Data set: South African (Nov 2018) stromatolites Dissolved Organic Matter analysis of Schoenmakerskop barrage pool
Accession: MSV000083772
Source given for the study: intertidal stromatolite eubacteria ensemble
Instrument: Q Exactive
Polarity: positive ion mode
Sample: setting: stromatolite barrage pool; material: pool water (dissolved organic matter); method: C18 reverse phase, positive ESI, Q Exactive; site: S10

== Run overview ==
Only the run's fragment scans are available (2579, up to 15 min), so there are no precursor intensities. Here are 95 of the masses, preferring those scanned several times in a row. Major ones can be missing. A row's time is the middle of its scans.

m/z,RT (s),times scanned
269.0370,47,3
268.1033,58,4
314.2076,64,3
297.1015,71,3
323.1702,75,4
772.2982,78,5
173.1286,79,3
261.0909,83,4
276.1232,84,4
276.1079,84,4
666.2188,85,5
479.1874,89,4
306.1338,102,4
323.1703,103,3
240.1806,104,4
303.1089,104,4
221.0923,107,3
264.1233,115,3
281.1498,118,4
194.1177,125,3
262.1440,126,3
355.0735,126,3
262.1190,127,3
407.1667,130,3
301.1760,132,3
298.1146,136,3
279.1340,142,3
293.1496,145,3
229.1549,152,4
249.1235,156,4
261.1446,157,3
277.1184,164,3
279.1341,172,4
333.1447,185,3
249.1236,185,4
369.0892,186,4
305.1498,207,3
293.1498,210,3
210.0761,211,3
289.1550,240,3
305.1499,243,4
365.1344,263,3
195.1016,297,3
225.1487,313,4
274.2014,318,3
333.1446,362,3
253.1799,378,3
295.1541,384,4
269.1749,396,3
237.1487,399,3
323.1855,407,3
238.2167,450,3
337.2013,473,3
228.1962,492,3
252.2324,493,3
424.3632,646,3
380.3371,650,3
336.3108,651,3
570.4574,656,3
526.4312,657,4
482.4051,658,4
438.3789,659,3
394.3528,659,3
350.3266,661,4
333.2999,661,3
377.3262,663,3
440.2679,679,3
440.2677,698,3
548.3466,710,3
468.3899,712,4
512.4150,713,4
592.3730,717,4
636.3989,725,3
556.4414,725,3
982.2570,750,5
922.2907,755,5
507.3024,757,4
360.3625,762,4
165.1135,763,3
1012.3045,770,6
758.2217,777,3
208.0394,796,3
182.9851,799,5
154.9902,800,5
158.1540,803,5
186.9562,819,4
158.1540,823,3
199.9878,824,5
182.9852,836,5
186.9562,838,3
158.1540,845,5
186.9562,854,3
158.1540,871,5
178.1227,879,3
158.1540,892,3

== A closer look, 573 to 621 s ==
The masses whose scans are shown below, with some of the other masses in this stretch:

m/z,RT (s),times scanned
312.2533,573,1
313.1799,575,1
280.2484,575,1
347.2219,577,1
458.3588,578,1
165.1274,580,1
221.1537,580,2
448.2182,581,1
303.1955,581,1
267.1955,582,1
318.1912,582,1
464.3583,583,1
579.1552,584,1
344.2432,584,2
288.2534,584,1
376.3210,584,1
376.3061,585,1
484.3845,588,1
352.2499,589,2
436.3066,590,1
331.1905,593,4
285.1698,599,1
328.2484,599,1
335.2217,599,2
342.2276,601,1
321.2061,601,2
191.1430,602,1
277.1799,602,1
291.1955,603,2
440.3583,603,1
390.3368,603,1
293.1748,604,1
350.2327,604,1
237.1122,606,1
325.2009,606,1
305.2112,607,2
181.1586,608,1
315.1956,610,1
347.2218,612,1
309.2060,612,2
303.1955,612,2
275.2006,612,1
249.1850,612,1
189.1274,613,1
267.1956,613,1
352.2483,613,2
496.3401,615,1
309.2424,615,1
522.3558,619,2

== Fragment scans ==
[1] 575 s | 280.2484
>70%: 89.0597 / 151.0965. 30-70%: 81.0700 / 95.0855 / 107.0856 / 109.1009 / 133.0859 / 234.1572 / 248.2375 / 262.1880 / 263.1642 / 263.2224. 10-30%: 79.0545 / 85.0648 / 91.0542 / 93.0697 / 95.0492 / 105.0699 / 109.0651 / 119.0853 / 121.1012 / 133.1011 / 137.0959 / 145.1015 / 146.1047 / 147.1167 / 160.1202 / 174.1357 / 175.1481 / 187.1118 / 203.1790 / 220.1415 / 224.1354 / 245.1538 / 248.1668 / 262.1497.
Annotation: Best ion formula, uncertain: C14H34NO4+. Another ion of the same compound would help confirm this.
Peak formulas, by exact mass: m/z 263.2224 C14H31O4+ (loss of NH3); m/z 151.0965 C6H15O4+ (loss of C8H19N); m/z 147.1167 C11H15+; m/z 137.0959 C9H13O+; m/z 133.1011 C10H13+; m/z 119.0853 C9H11+; m/z 109.1009 C8H13+; m/z 109.0651 C7H9O+; m/z 107.0856 C8H11+; m/z 105.0699 C8H9+; m/z 95.0855 C7H11+; m/z 95.0492 C6H7O+; m/z 93.0697 C7H9+; m/z 91.0542 C7H7+; m/z 85.0648 C5H9O+; m/z 81.0700 C6H9+; m/z 79.0545 C6H7+

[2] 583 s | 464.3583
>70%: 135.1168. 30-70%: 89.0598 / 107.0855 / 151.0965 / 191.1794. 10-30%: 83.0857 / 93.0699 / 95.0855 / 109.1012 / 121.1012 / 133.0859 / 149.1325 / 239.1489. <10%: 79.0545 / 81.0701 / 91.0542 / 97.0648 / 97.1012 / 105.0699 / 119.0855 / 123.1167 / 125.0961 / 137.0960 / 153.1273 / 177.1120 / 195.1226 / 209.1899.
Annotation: C24H50NO7+; most likely C24H46O7 as [M+NH4]+. No structure assigned.
Peak formulas, by exact mass: m/z 239.1489 C10H23O6+; m/z 209.1899 C14H25O+; m/z 195.1226 C8H19O5+; m/z 191.1794 C14H23+; m/z 153.1273 C10H17O+; m/z 151.0965 C6H15O4+; m/z 149.1325 C11H17+; m/z 135.1168 C10H15+; m/z 119.0855 C9H11+; m/z 109.1012 C8H13+; m/z 107.0855 C8H11+; m/z 95.0855 C7H11+; m/z 93.0699 C7H9+; m/z 83.0857 C6H11+

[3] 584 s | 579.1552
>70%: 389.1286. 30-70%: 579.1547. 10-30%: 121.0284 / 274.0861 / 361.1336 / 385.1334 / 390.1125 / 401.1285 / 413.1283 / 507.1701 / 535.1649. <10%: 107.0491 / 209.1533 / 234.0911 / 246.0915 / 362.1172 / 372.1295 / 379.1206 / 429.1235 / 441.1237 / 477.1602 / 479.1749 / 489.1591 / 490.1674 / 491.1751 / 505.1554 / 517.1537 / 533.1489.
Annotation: Best ion formula, uncertain: C36H23N2O6+.
Peak formulas, by exact mass: m/z 579.1547 C36H23N2O6+ precursor; m/z 535.1649 C35H23N2O4+ (loss of CO2); m/z 507.1701 C34H23N2O3+ (loss of C2O3); m/z 491.1751 C34H23N2O2+ (loss of C2O4); m/z 479.1749 C33H23N2O2+ (loss of C3O4); m/z 413.1283 C28H17N2O2+ (loss of C8H6O4); m/z 401.1285 C27H17N2O2+ (loss of C9H6O4); m/z 390.1125 C26H16NO3+ (loss of C10H7NO3); m/z 389.1286 C26H17N2O2+ (loss of C10H6O4); m/z 385.1334 C27H17N2O+ (loss of C9H6O5); m/z 362.1172 C25H16NO2+; m/z 361.1336 C25H17N2O+; m/z 274.0861 C18H12NO2+; m/z 246.0915 C17H12NO+; m/z 234.0911 C16H12NO+; m/z 121.0284 C7H5O2+; m/z 107.0491 C7H7O+

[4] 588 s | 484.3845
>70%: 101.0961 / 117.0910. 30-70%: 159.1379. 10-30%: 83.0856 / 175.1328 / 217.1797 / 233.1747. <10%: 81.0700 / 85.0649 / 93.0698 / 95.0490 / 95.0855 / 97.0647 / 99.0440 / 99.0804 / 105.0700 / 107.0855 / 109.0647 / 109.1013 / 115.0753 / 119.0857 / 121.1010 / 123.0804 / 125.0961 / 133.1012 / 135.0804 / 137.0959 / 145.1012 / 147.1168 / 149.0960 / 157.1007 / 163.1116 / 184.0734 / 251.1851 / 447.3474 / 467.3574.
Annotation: C24H54NO8+; most likely C24H50O8 as [M+NH4]+. No structure assigned. Likely class: Organooxygen compounds. This scan alone may not settle the call.
Peak formulas, by exact mass: m/z 467.3574 C24H51O8+ (loss of NH3); m/z 233.1747 C12H25O4+; m/z 217.1797 C12H25O3+; m/z 175.1328 C9H19O3+; m/z 163.1116 C11H15O+; m/z 159.1379 C9H19O2+; m/z 149.0960 C10H13O+; m/z 145.1012 C11H13+; m/z 133.1012 C10H13+; m/z 117.0910 C6H13O2+; m/z 115.0753 C6H11O2+; m/z 109.1013 C8H13+; m/z 109.0647 C7H9O+; m/z 107.0855 C8H11+; m/z 101.0961 C6H13O+; m/z 99.0804 C6H11O+; m/z 95.0855 C7H11+; m/z 95.0490 C6H7O+; m/z 93.0698 C7H9+; m/z 83.0856 C6H11+; m/z 81.0700 C6H9+
Structure candidates for C24H50O8 [M+NH4]+, most likely first: CCCOC(C)COC(C)COC(C)COC(C)COC(C)COC(C)COC(C)CO, p=18%; CC(O)COC(C)COC(C)COC(C)COC(C)COC(C)COC(C)COC(C)C (in silico), p=13%; something else, p=69%

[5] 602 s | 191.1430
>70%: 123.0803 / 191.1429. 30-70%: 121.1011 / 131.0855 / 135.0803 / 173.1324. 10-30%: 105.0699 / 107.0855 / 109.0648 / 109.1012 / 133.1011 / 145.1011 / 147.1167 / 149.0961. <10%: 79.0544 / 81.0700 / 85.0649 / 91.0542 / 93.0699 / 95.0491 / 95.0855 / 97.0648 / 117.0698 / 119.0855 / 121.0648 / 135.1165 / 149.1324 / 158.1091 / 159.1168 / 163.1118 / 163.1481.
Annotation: The ion is C13H19O+.
Peak formulas, by exact mass: m/z 191.1429 C13H19O+ precursor; m/z 173.1324 C13H17+ (loss of H2O); m/z 149.1324 C11H17+ (loss of C2H2O); m/z 149.0961 C10H13O+ (loss of C3H6); m/z 147.1167 C11H15+ (loss of C2H4O); m/z 145.1011 C11H13+ (loss of C2H6O); m/z 135.0803 C9H11O+ (loss of C4H8); m/z 133.1011 C10H13+ (loss of C3H6O); m/z 131.0855 C10H11+ (loss of C3H8O); m/z 123.0803 C8H11O+ (loss of C5H8); m/z 121.0648 C8H9O+ (loss of C5H10); m/z 119.0855 C9H11+ (loss of C4H8O); m/z 109.1012 C8H13+ (loss of C5H6O); m/z 109.0648 C7H9O+ (loss of C6H10); m/z 107.0855 C8H11+ (loss of C5H8O); m/z 105.0699 C8H9+ (loss of C5H10O); m/z 97.0648 C6H9O+ (loss of C7H10); m/z 95.0855 C7H11+ (loss of C6H8O); m/z 95.0491 C6H7O+ (loss of C7H12); m/z 93.0699 C7H9+ (loss of C6H10O); m/z 91.0542 C7H7+ (loss of C6H12O); m/z 85.0649 C5H9O+ (loss of C8H10); m/z 81.0700 C6H9+ (loss of C7H10O)

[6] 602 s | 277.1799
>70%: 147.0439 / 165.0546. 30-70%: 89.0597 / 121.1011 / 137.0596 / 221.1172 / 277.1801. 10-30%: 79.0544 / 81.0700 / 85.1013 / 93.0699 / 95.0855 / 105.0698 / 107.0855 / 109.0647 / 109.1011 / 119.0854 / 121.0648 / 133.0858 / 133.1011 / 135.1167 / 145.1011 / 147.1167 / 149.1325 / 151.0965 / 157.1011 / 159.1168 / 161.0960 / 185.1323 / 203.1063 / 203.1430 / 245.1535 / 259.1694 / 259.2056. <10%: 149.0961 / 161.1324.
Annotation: C17H25O3+; most likely C17H24O3 as [M+H]+. No structure assigned.
Peak formulas, by exact mass: m/z 277.1801 C17H25O3+ precursor; m/z 259.1694 C17H23O2+ (loss of H2O); m/z 245.1535 C16H21O2+ (loss of CH4O); m/z 221.1172 C13H17O3+ (loss of C4H8); m/z 203.1430 C14H19O+ (loss of C3H6O2); m/z 203.1063 C13H15O2+ (loss of C4H10O); m/z 185.1323 C14H17+ (loss of C3H8O3); m/z 165.0546 C9H9O3+ (loss of C8H16); m/z 161.1324 C12H17+ (loss of C5H8O3); m/z 161.0960 C11H13O+ (loss of C6H12O2); m/z 159.1168 C12H15+ (loss of C5H10O3); m/z 157.1011 C12H13+ (loss of C5H12O3); m/z 149.1325 C11H17+ (loss of C6H8O3); m/z 149.0961 C10H13O+ (loss of C7H12O2); m/z 147.1167 C11H15+ (loss of C6H10O3); m/z 147.0439 C9H7O2+ (loss of C8H18O); m/z 145.1011 C11H13+ (loss of C6H12O3); m/z 137.0596 C8H9O2+ (loss of C9H16O); m/z 135.1167 C10H15+ (loss of C7H10O3); m/z 133.1011 C10H13+ (loss of C7H12O3); m/z 121.0648 C8H9O+ (loss of C9H16O2); m/z 119.0854 C9H11+ (loss of C8H14O3); m/z 109.1011 C8H13+ (loss of C9H12O3); m/z 109.0647 C7H9O+ (loss of C10H16O2); m/z 107.0855 C8H11+ (loss of C9H14O3); m/z 105.0698 C8H9+ (loss of C9H16O3); m/z 95.0855 C7H11+ (loss of C10H14O3); m/z 93.0699 C7H9+ (loss of C10H16O3); m/z 85.1013 C6H13+ (loss of C11H12O3); m/z 81.0700 C6H9+ (loss of C11H16O3); m/z 79.0544 C6H7+ (loss of C11H18O3)
Structure candidates for C17H24O3 [M+H]+, most likely first: 3,5-Di-tert-butyl-4-hydroxycinnamic acid, (E)-, CC(C)(C)c1cc(C=CC(=O)O)cc(C(C)(C)C)c1O, p=16%; something else, p=84%

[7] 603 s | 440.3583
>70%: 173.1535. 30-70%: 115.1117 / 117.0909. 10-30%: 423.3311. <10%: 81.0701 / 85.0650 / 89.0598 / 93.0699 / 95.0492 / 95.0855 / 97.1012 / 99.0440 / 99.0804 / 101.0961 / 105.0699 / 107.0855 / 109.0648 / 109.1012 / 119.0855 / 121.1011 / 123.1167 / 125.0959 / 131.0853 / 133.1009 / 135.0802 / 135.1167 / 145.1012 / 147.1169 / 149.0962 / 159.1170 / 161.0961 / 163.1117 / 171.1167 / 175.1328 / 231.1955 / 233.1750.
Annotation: C22H50NO7+; most likely C22H46O7 as [M+NH4]+. No structure assigned. Likely class: Organooxygen compounds.
Peak formulas, by exact mass: m/z 423.3311 C22H47O7+ (loss of NH3); m/z 233.1750 C12H25O4+; m/z 231.1955 C13H27O3+; m/z 175.1328 C9H19O3+; m/z 173.1535 C10H21O2+; m/z 145.1012 C11H13+; m/z 133.1009 C10H13+; m/z 119.0855 C9H11+; m/z 117.0909 C6H13O2+; m/z 115.1117 C7H15O+; m/z 109.1012 C8H13+; m/z 107.0855 C8H11+; m/z 105.0699 C8H9+; m/z 101.0961 C6H13O+; m/z 97.1012 C7H13+; m/z 95.0855 C7H11+; m/z 93.0699 C7H9+; m/z 81.0701 C6H9+
Structure candidates for C22H46O7 [M+NH4]+, most likely first: CCCCOCC(C)OCC(C)OCC(C)OCC(C)OCC(C)OCC(C)O, p=24%; CCCCOC(C)COC(C)COC(C)COC(C)COC(C)COC(C)CO, p=7%; something else, p=69%

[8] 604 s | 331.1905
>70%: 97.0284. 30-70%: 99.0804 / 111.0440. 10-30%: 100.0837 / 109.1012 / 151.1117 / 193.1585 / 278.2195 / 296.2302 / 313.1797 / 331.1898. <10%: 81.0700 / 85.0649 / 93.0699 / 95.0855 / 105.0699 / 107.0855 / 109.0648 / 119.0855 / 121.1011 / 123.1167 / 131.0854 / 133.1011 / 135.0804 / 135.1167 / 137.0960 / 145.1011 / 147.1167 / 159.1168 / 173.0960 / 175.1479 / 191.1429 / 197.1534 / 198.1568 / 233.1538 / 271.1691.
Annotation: The ion is C20H27O4+.
Peak formulas, by exact mass: m/z 331.1898 C20H27O4+ precursor; m/z 313.1797 C20H25O3+ (loss of H2O); m/z 271.1691 C18H23O2+ (loss of C2H4O2); m/z 233.1538 C15H21O2+ (loss of C5H6O2); m/z 197.1534 C12H21O2+ (loss of C8H6O2); m/z 193.1585 C13H21O+ (loss of C7H6O3); m/z 191.1429 C13H19O+ (loss of C7H8O3); m/z 175.1479 C13H19+ (loss of C7H8O4); m/z 173.0960 C12H13O+ (loss of C8H14O3); m/z 159.1168 C12H15+ (loss of C8H12O4); m/z 151.1117 C10H15O+ (loss of C10H12O3); m/z 147.1167 C11H15+ (loss of C9H12O4); m/z 145.1011 C11H13+ (loss of C9H14O4); m/z 137.0960 C9H13O+ (loss of C11H14O3); m/z 135.1167 C10H15+ (loss of C10H12O4); m/z 135.0804 C9H11O+ (loss of C11H16O3); m/z 133.1011 C10H13+ (loss of C10H14O4); m/z 131.0854 C10H11+; m/z 123.1167 C9H15+; m/z 119.0855 C9H11+; m/z 111.0440 C6H7O2+; m/z 109.1012 C8H13+; m/z 109.0648 C7H9O+; m/z 107.0855 C8H11+; m/z 105.0699 C8H9+; m/z 99.0804 C6H11O+; m/z 97.0284 C5H5O2+; m/z 95.0855 C7H11+; m/z 93.0699 C7H9+; m/z 85.0649 C5H9O+; m/z 81.0700 C6H9+

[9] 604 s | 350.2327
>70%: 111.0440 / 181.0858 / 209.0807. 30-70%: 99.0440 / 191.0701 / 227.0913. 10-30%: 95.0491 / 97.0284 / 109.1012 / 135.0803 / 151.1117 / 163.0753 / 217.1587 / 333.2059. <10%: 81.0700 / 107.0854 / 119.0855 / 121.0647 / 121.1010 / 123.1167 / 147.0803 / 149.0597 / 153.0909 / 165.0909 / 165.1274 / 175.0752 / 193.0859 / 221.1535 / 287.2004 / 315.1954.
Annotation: C20H32NO4+; most likely C20H28O4 as [M+NH4]+. No structure assigned.
Peak formulas, by exact mass: m/z 333.2059 C20H29O4+ (loss of NH3); m/z 315.1954 C20H27O3+ (loss of H2O + NH3); m/z 217.1587 C15H21O+ (loss of C5H11NO3); m/z 209.0807 C11H13O4+ (loss of C9H19N); m/z 191.0701 C11H11O3+ (loss of C9H21NO); m/z 181.0858 C10H13O3+ (loss of C10H19NO); m/z 163.0753 C10H11O2+ (loss of C10H21NO2); m/z 151.1117 C10H15O+ (loss of C10H17NO3); m/z 147.0803 C10H11O+; m/z 135.0803 C9H11O+; m/z 123.1167 C9H15+; m/z 119.0855 C9H11+; m/z 111.0440 C6H7O2+; m/z 109.1012 C8H13+; m/z 99.0440 C5H7O2+; m/z 97.0284 C5H5O2+; m/z 95.0491 C6H7O+

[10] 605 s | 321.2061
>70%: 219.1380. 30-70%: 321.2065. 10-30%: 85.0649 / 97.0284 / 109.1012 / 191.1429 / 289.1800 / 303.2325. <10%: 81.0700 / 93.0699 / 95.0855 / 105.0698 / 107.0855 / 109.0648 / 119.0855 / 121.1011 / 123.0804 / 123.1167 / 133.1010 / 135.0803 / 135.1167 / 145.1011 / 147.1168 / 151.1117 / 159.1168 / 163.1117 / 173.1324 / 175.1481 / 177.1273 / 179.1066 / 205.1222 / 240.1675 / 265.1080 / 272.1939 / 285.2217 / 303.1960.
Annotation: C19H29O4+; most likely C19H28O4 as [M+H]+. No structure assigned.
Peak formulas, by exact mass: m/z 321.2065 C19H29O4+ precursor; m/z 303.1960 C19H27O3+ (loss of H2O); m/z 289.1800 C18H25O3+ (loss of CH4O); m/z 219.1380 C14H19O2+ (loss of C5H10O2); m/z 205.1222 C13H17O2+ (loss of C6H12O2); m/z 191.1429 C13H19O+ (loss of C6H10O3); m/z 177.1273 C12H17O+ (loss of C7H12O3); m/z 175.1481 C13H19+ (loss of C6H10O4); m/z 163.1117 C11H15O+ (loss of C8H14O3); m/z 151.1117 C10H15O+ (loss of C9H14O3); m/z 147.1168 C11H15+ (loss of C8H14O4); m/z 145.1011 C11H13+ (loss of C8H16O4); m/z 135.1167 C10H15+ (loss of C9H14O4); m/z 135.0803 C9H11O+ (loss of C10H18O3); m/z 133.1010 C10H13+ (loss of C9H16O4); m/z 123.1167 C9H15+ (loss of C10H14O4); m/z 119.0855 C9H11+; m/z 109.1012 C8H13+; m/z 109.0648 C7H9O+; m/z 107.0855 C8H11+; m/z 105.0698 C8H9+; m/z 97.0284 C5H5O2+; m/z 95.0855 C7H11+; m/z 93.0699 C7H9+; m/z 85.0649 C5H9O+; m/z 81.0700 C6H9+

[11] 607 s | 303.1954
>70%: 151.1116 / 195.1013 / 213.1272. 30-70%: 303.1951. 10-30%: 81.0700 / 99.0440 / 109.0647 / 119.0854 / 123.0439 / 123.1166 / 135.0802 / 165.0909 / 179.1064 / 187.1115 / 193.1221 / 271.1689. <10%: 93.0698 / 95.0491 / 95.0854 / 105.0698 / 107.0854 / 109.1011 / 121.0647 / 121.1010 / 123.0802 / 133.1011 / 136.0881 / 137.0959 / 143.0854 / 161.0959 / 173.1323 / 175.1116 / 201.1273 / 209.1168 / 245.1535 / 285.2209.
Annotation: The ion is C19H27O3+.
Peak formulas, by exact mass: m/z 303.1951 C19H27O3+ precursor; m/z 271.1689 C18H23O2+ (loss of CH4O); m/z 245.1535 C16H21O2+ (loss of C3H6O); m/z 213.1272 C15H17O+ (loss of C4H10O2); m/z 209.1168 C12H17O3+ (loss of C7H10); m/z 201.1273 C14H17O+ (loss of C5H10O2); m/z 195.1013 C11H15O3+ (loss of C8H12); m/z 193.1221 C12H17O2+ (loss of C7H10O); m/z 187.1115 C13H15O+ (loss of C6H12O2); m/z 179.1064 C11H15O2+ (loss of C8H12O); m/z 173.1323 C13H17+ (loss of C6H10O3); m/z 165.0909 C10H13O2+ (loss of C9H14O); m/z 161.0959 C11H13O+ (loss of C8H14O2); m/z 151.1116 C10H15O+ (loss of C9H12O2); m/z 143.0854 C11H11+ (loss of C8H16O3); m/z 137.0959 C9H13O+ (loss of C10H14O2); m/z 135.0802 C9H11O+ (loss of C10H16O2); m/z 133.1011 C10H13+ (loss of C9H14O3); m/z 123.1166 C9H15+ (loss of C10H12O3); m/z 123.0802 C8H11O+ (loss of C11H16O2); m/z 123.0439 C7H7O2+ (loss of C12H20O); m/z 121.0647 C8H9O+ (loss of C11H18O2); m/z 119.0854 C9H11+ (loss of C10H16O3); m/z 109.1011 C8H13+ (loss of C11H14O3); m/z 109.0647 C7H9O+ (loss of C12H18O2); m/z 107.0854 C8H11+ (loss of C11H16O3); m/z 99.0440 C5H7O2+; m/z 95.0854 C7H11+; m/z 95.0491 C6H7O+; m/z 81.0700 C6H9+

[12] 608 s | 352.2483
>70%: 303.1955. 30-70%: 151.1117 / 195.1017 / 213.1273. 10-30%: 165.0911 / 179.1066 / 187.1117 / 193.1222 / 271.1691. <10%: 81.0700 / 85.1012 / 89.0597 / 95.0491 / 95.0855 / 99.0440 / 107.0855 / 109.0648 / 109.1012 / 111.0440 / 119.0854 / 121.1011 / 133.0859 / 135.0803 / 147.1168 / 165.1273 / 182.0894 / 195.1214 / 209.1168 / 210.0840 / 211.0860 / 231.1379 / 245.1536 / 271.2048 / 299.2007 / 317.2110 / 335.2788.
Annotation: C20H34NO4+; most likely C20H30O4 as [M+NH4]+. No structure assigned.
Peak formulas, by exact mass: m/z 317.2110 C20H29O3+ (loss of H2O + NH3); m/z 303.1955 C19H27O3+; m/z 271.1691 C18H23O2+; m/z 209.1168 C12H17O3+ (loss of C8H17NO); m/z 195.1017 C11H15O3+ (loss of C9H19NO); m/z 193.1222 C12H17O2+ (loss of C8H17NO2); m/z 187.1117 C13H15O+; m/z 179.1066 C11H15O2+ (loss of C9H19NO2); m/z 165.1273 C11H17O+ (loss of C9H17NO3); m/z 165.0911 C10H13O2+ (loss of C10H21NO2); m/z 151.1117 C10H15O+; m/z 135.0803 C9H11O+; m/z 119.0854 C9H11+; m/z 111.0440 C6H7O2+; m/z 109.1012 C8H13+; m/z 109.0648 C7H9O+; m/z 107.0855 C8H11+; m/z 99.0440 C5H7O2+; m/z 95.0855 C7H11+; m/z 95.0491 C6H7O+; m/z 85.1012 C6H13+; m/z 81.0700 C6H9+

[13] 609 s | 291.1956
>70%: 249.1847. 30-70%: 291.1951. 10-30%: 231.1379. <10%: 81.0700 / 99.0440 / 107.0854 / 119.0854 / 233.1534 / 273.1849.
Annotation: The ion is C18H27O3+.
Peak formulas, by exact mass: m/z 291.1951 C18H27O3+ precursor; m/z 249.1847 C16H25O2+ (loss of C2H2O); m/z 233.1534 C15H21O2+ (loss of C3H6O); m/z 231.1379 C15H19O2+ (loss of C3H8O)

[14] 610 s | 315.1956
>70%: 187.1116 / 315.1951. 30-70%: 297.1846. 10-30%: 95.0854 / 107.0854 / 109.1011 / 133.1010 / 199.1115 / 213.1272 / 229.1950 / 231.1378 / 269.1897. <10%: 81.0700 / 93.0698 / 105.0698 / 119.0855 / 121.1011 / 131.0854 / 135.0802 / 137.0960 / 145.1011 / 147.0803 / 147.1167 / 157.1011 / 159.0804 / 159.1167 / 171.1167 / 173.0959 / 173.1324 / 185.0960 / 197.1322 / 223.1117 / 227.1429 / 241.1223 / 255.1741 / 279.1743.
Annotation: The ion is C20H27O3+. Likely class: Prenol lipids.
Peak formulas, by exact mass: m/z 315.1951 C20H27O3+ precursor; m/z 297.1846 C20H25O2+ (loss of H2O); m/z 279.1743 C20H23O+ (loss of 2 H2O); m/z 269.1897 C19H25O+ (loss of CH2O2); m/z 255.1741 C18H23O+ (loss of C2H4O2); m/z 241.1223 C16H17O2+ (loss of C4H10O); m/z 231.1378 C15H19O2+ (loss of C5H8O); m/z 229.1950 C17H25+ (loss of C3H2O3); m/z 227.1429 C16H19O+ (loss of C4H8O2); m/z 213.1272 C15H17O+ (loss of C5H10O2); m/z 199.1115 C14H15O+ (loss of C6H12O2); m/z 197.1322 C15H17+ (loss of C5H10O3); m/z 187.1116 C13H15O+ (loss of C7H12O2); m/z 185.0960 C13H13O+ (loss of C7H14O2); m/z 173.1324 C13H17+ (loss of C7H10O3); m/z 173.0959 C12H13O+ (loss of C8H14O2); m/z 171.1167 C13H15+ (loss of C7H12O3); m/z 159.1167 C12H15+ (loss of C8H12O3); m/z 159.0804 C11H11O+ (loss of C9H16O2); m/z 157.1011 C12H13+ (loss of C8H14O3); m/z 147.1167 C11H15+ (loss of C9H12O3); m/z 147.0803 C10H11O+ (loss of C10H16O2); m/z 145.1011 C11H13+ (loss of C9H14O3); m/z 137.0960 C9H13O+ (loss of C11H14O2); m/z 135.0802 C9H11O+ (loss of C11H16O2); m/z 133.1010 C10H13+ (loss of C10H14O3); m/z 131.0854 C10H11+ (loss of C10H16O3); m/z 119.0855 C9H11+ (loss of C11H16O3); m/z 109.1011 C8H13+; m/z 107.0854 C8H11+; m/z 105.0698 C8H9+; m/z 95.0854 C7H11+; m/z 93.0698 C7H9+; m/z 81.0700 C6H9+

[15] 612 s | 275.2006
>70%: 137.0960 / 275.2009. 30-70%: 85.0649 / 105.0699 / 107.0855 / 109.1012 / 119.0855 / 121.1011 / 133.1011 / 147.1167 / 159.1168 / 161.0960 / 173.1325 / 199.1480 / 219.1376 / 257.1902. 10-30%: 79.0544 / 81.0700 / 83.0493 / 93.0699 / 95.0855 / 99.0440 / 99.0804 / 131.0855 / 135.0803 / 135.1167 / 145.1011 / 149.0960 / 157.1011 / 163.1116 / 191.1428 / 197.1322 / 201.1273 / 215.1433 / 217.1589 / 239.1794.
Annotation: The ion is C18H27O2+.
Peak formulas, by exact mass: m/z 275.2009 C18H27O2+ precursor; m/z 257.1902 C18H25O+ (loss of H2O); m/z 239.1794 C18H23+ (loss of 2 H2O); m/z 219.1376 C14H19O2+ (loss of C4H8); m/z 217.1589 C15H21O+ (loss of C3H6O); m/z 215.1433 C15H19O+ (loss of C3H8O); m/z 201.1273 C14H17O+ (loss of C4H10O); m/z 199.1480 C15H19+ (loss of C3H8O2); m/z 197.1322 C15H17+; m/z 191.1428 C13H19O+ (loss of C5H8O); m/z 173.1325 C13H17+ (loss of C5H10O2); m/z 163.1116 C11H15O+ (loss of C7H12O); m/z 161.0960 C11H13O+ (loss of C7H14O); m/z 159.1168 C12H15+ (loss of C6H12O2); m/z 157.1011 C12H13+ (loss of C6H14O2); m/z 149.0960 C10H13O+ (loss of C8H14O); m/z 147.1167 C11H15+ (loss of C7H12O2); m/z 145.1011 C11H13+ (loss of C7H14O2); m/z 137.0960 C9H13O+ (loss of C9H14O); m/z 135.1167 C10H15+ (loss of C8H12O2); m/z 135.0803 C9H11O+ (loss of C9H16O); m/z 133.1011 C10H13+ (loss of C8H14O2); m/z 131.0855 C10H11+ (loss of C8H16O2); m/z 119.0855 C9H11+ (loss of C9H16O2); m/z 109.1012 C8H13+ (loss of C10H14O2); m/z 107.0855 C8H11+ (loss of C10H16O2); m/z 105.0699 C8H9+ (loss of C10H18O2); m/z 99.0804 C6H11O+ (loss of C12H16O); m/z 99.0440 C5H7O2+ (loss of C13H20); m/z 95.0855 C7H11+ (loss of C11H16O2); m/z 93.0699 C7H9+ (loss of C11H18O2); m/z 85.0649 C5H9O+ (loss of C13H18O); m/z 83.0493 C5H7O+ (loss of C13H20O); m/z 81.0700 C6H9+ (loss of C12H18O2); m/z 79.0544 C6H7+ (loss of C12H20O2)
Structure candidates for C18H26O2 [M+H]+, most likely first: CC(=O)CCC=C(C)C=CC1C(C)=CC(=O)CC1(C)C, p=6%; CC(=O)C=CC=C(C)C=CC1=C(C)C(O)CCC1(C)C, p=4%; CC(=O)C=CC=C(C)C=CC12OC1(C)CCCC2(C)C, p=4%; something else, p=86%

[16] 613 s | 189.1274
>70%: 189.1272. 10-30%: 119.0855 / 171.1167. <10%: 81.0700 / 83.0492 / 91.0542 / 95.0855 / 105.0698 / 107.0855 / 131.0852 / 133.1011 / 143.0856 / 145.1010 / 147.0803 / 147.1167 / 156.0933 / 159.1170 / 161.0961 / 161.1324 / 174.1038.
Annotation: The ion is C13H17O+.
Peak formulas, by exact mass: m/z 189.1272 C13H17O+ precursor; m/z 171.1167 C13H15+ (loss of H2O); m/z 161.1324 C12H17+ (loss of CO); m/z 159.1170 C12H15+ (loss of CH2O); m/z 156.0933 C12H12+•; m/z 147.1167 C11H15+ (loss of C2H2O); m/z 145.1010 C11H13+ (loss of C2H4O); m/z 143.0856 C11H11+ (loss of C2H6O); m/z 133.1011 C10H13+ (loss of C3H4O); m/z 119.0855 C9H11+ (loss of C4H6O); m/z 105.0698 C8H9+ (loss of C5H8O); m/z 95.0855 C7H11+ (loss of C6H6O)

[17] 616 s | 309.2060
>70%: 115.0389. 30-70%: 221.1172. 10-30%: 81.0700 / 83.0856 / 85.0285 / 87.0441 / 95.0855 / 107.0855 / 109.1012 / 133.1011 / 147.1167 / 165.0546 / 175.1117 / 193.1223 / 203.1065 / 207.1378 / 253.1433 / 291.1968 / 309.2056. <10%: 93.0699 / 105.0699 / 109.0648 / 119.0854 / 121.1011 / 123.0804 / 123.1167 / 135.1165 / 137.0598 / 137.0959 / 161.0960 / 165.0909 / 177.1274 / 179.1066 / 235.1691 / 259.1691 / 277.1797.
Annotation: C18H29O4+; most likely C18H28O4 as [M+H]+. No structure assigned.
Peak formulas, by exact mass: m/z 309.2056 C18H29O4+ precursor; m/z 277.1797 C17H25O3+ (loss of CH4O); m/z 259.1691 C17H23O2+; m/z 253.1433 C14H21O4+ (loss of C4H8); m/z 235.1691 C15H23O2+ (loss of C3H6O2); m/z 221.1172 C13H17O3+ (loss of C5H12O); m/z 207.1378 C13H19O2+ (loss of C5H10O2); m/z 193.1223 C12H17O2+ (loss of C6H12O2); m/z 179.1066 C11H15O2+ (loss of C7H14O2); m/z 177.1274 C12H17O+ (loss of C6H12O3); m/z 175.1117 C12H15O+ (loss of C6H14O3); m/z 165.0909 C10H13O2+ (loss of C8H16O2); m/z 165.0546 C9H9O3+ (loss of C9H20O); m/z 161.0960 C11H13O+ (loss of C7H16O3); m/z 147.1167 C11H15+ (loss of C7H14O4); m/z 137.0959 C9H13O+ (loss of C9H16O3); m/z 137.0598 C8H9O2+ (loss of C10H20O2); m/z 135.1165 C10H15+ (loss of C8H14O4); m/z 133.1011 C10H13+ (loss of C8H16O4); m/z 123.1167 C9H15+ (loss of C9H14O4); m/z 123.0804 C8H11O+ (loss of C10H18O3); m/z 119.0854 C9H11+ (loss of C9H18O4); m/z 115.0389 C5H7O3+ (loss of C13H22O); m/z 109.1012 C8H13+; m/z 109.0648 C7H9O+; m/z 107.0855 C8H11+; m/z 105.0699 C8H9+; m/z 95.0855 C7H11+; m/z 93.0699 C7H9+; m/z 87.0441 C4H7O2+; m/z 85.0285 C4H5O2+; m/z 83.0856 C6H11+; m/z 81.0700 C6H9+

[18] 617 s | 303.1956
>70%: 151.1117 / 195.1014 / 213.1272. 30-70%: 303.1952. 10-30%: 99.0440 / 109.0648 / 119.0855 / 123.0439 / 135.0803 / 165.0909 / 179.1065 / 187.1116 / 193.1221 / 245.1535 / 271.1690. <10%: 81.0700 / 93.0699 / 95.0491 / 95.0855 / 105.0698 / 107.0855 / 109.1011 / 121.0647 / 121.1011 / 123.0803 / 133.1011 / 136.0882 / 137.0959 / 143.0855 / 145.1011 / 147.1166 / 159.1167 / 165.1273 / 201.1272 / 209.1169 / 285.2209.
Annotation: The ion is C19H27O3+.
Peak formulas, by exact mass: m/z 303.1952 C19H27O3+ precursor; m/z 271.1690 C18H23O2+ (loss of CH4O); m/z 245.1535 C16H21O2+ (loss of C3H6O); m/z 213.1272 C15H17O+ (loss of C4H10O2); m/z 209.1169 C12H17O3+ (loss of C7H10); m/z 201.1272 C14H17O+ (loss of C5H10O2); m/z 195.1014 C11H15O3+ (loss of C8H12); m/z 193.1221 C12H17O2+ (loss of C7H10O); m/z 187.1116 C13H15O+ (loss of C6H12O2); m/z 179.1065 C11H15O2+ (loss of C8H12O); m/z 165.1273 C11H17O+ (loss of C8H10O2); m/z 165.0909 C10H13O2+ (loss of C9H14O); m/z 159.1167 C12H15+ (loss of C7H12O3); m/z 151.1117 C10H15O+ (loss of C9H12O2); m/z 147.1166 C11H15+ (loss of C8H12O3); m/z 145.1011 C11H13+ (loss of C8H14O3); m/z 143.0855 C11H11+ (loss of C8H16O3); m/z 137.0959 C9H13O+ (loss of C10H14O2); m/z 135.0803 C9H11O+ (loss of C10H16O2); m/z 133.1011 C10H13+ (loss of C9H14O3); m/z 123.0803 C8H11O+ (loss of C11H16O2); m/z 123.0439 C7H7O2+ (loss of C12H20O); m/z 121.0647 C8H9O+ (loss of C11H18O2); m/z 119.0855 C9H11+ (loss of C10H16O3); m/z 109.1011 C8H13+ (loss of C11H14O3); m/z 109.0648 C7H9O+ (loss of C12H18O2); m/z 107.0855 C8H11+ (loss of C11H16O3); m/z 105.0698 C8H9+ (loss of C11H18O3); m/z 99.0440 C5H7O2+; m/z 95.0855 C7H11+; m/z 95.0491 C6H7O+; m/z 93.0699 C7H9+; m/z 81.0700 C6H9+

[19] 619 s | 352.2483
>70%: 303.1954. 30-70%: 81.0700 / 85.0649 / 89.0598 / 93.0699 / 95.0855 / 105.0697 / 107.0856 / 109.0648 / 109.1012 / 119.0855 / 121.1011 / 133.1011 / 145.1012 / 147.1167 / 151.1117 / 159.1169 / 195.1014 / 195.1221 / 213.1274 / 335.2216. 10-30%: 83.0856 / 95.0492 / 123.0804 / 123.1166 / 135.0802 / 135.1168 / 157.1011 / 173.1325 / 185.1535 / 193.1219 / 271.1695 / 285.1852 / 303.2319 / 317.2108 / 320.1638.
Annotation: C20H34NO4+; most likely C20H30O4 as [M+NH4]+. No structure assigned.
Peak formulas, by exact mass: m/z 335.2216 C20H31O4+ (loss of NH3); m/z 317.2108 C20H29O3+ (loss of H2O + NH3); m/z 303.1954 C19H27O3+; m/z 285.1852 C19H25O2+; m/z 271.1695 C18H23O2+; m/z 195.1014 C11H15O3+ (loss of C9H19NO); m/z 193.1219 C12H17O2+ (loss of C8H17NO2); m/z 185.1535 C11H21O2+ (loss of C9H13NO2); m/z 173.1325 C13H17+ (loss of C7H17NO4); m/z 159.1169 C12H15+ (loss of C8H19NO4); m/z 157.1011 C12H13+; m/z 151.1117 C10H15O+; m/z 147.1167 C11H15+; m/z 145.1012 C11H13+; m/z 135.1168 C10H15+; m/z 135.0802 C9H11O+; m/z 133.1011 C10H13+; m/z 123.1166 C9H15+; m/z 123.0804 C8H11O+; m/z 119.0855 C9H11+; m/z 109.1012 C8H13+; m/z 109.0648 C7H9O+; m/z 107.0856 C8H11+; m/z 105.0697 C8H9+; m/z 95.0855 C7H11+; m/z 95.0492 C6H7O+; m/z 93.0699 C7H9+; m/z 85.0649 C5H9O+; m/z 83.0856 C6H11+; m/z 81.0700 C6H9+

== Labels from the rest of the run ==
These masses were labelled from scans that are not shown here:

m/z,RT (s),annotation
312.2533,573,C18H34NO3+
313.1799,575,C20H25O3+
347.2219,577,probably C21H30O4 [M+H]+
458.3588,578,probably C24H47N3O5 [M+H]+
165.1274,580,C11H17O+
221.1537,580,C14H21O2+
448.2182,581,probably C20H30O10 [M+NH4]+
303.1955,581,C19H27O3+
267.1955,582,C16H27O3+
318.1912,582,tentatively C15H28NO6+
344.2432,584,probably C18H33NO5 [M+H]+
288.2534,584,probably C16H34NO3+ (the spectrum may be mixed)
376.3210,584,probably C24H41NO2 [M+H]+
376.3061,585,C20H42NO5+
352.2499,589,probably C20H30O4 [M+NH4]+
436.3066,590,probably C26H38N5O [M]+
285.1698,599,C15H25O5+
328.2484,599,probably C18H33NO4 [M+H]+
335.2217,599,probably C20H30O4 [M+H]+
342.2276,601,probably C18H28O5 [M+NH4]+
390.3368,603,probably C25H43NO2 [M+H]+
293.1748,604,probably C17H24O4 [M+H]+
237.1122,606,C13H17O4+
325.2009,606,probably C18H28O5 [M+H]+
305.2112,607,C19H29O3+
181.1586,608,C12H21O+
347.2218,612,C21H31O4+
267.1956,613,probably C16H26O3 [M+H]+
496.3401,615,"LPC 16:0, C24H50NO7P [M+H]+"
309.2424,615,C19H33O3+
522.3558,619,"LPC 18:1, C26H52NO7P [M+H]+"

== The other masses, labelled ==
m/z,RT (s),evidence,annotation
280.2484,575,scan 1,tentatively C14H34NO4+
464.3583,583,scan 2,probably C24H46O7 [M+NH4]+
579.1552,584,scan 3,tentatively C36H23N2O6+
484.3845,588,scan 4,probably C24H50O8 [M+NH4]+
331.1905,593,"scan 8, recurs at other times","C20H27O4+ (perhaps background, or a peak's tail)"
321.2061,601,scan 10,probably C19H28O4 [M+H]+
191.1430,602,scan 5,C13H19O+
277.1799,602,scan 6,probably C17H24O3 [M+H]+
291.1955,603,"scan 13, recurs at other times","C18H27O3+ (perhaps background, or a peak's tail)"
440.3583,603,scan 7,probably C22H46O7 [M+NH4]+
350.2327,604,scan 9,probably C20H28O4 [M+NH4]+
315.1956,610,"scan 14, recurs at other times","C20H27O3+ (perhaps background, or a peak's tail)"
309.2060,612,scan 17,probably C18H28O4 [M+H]+
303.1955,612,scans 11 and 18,C19H27O3+
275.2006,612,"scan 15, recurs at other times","C18H27O2+ (perhaps background, or a peak's tail)"
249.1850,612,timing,probably [M+H-H2O]+ of the molecule that gives 267.1956 (C16H26O3)
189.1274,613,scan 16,C13H17O+
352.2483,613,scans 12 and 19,probably C20H30O4 [M+NH4]+

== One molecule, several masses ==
- At 613 s, 2 masses probably come from one molecule, C16H26O3: 267.1956 [M+H]+ and 249.1850 [M+H-H2O]+.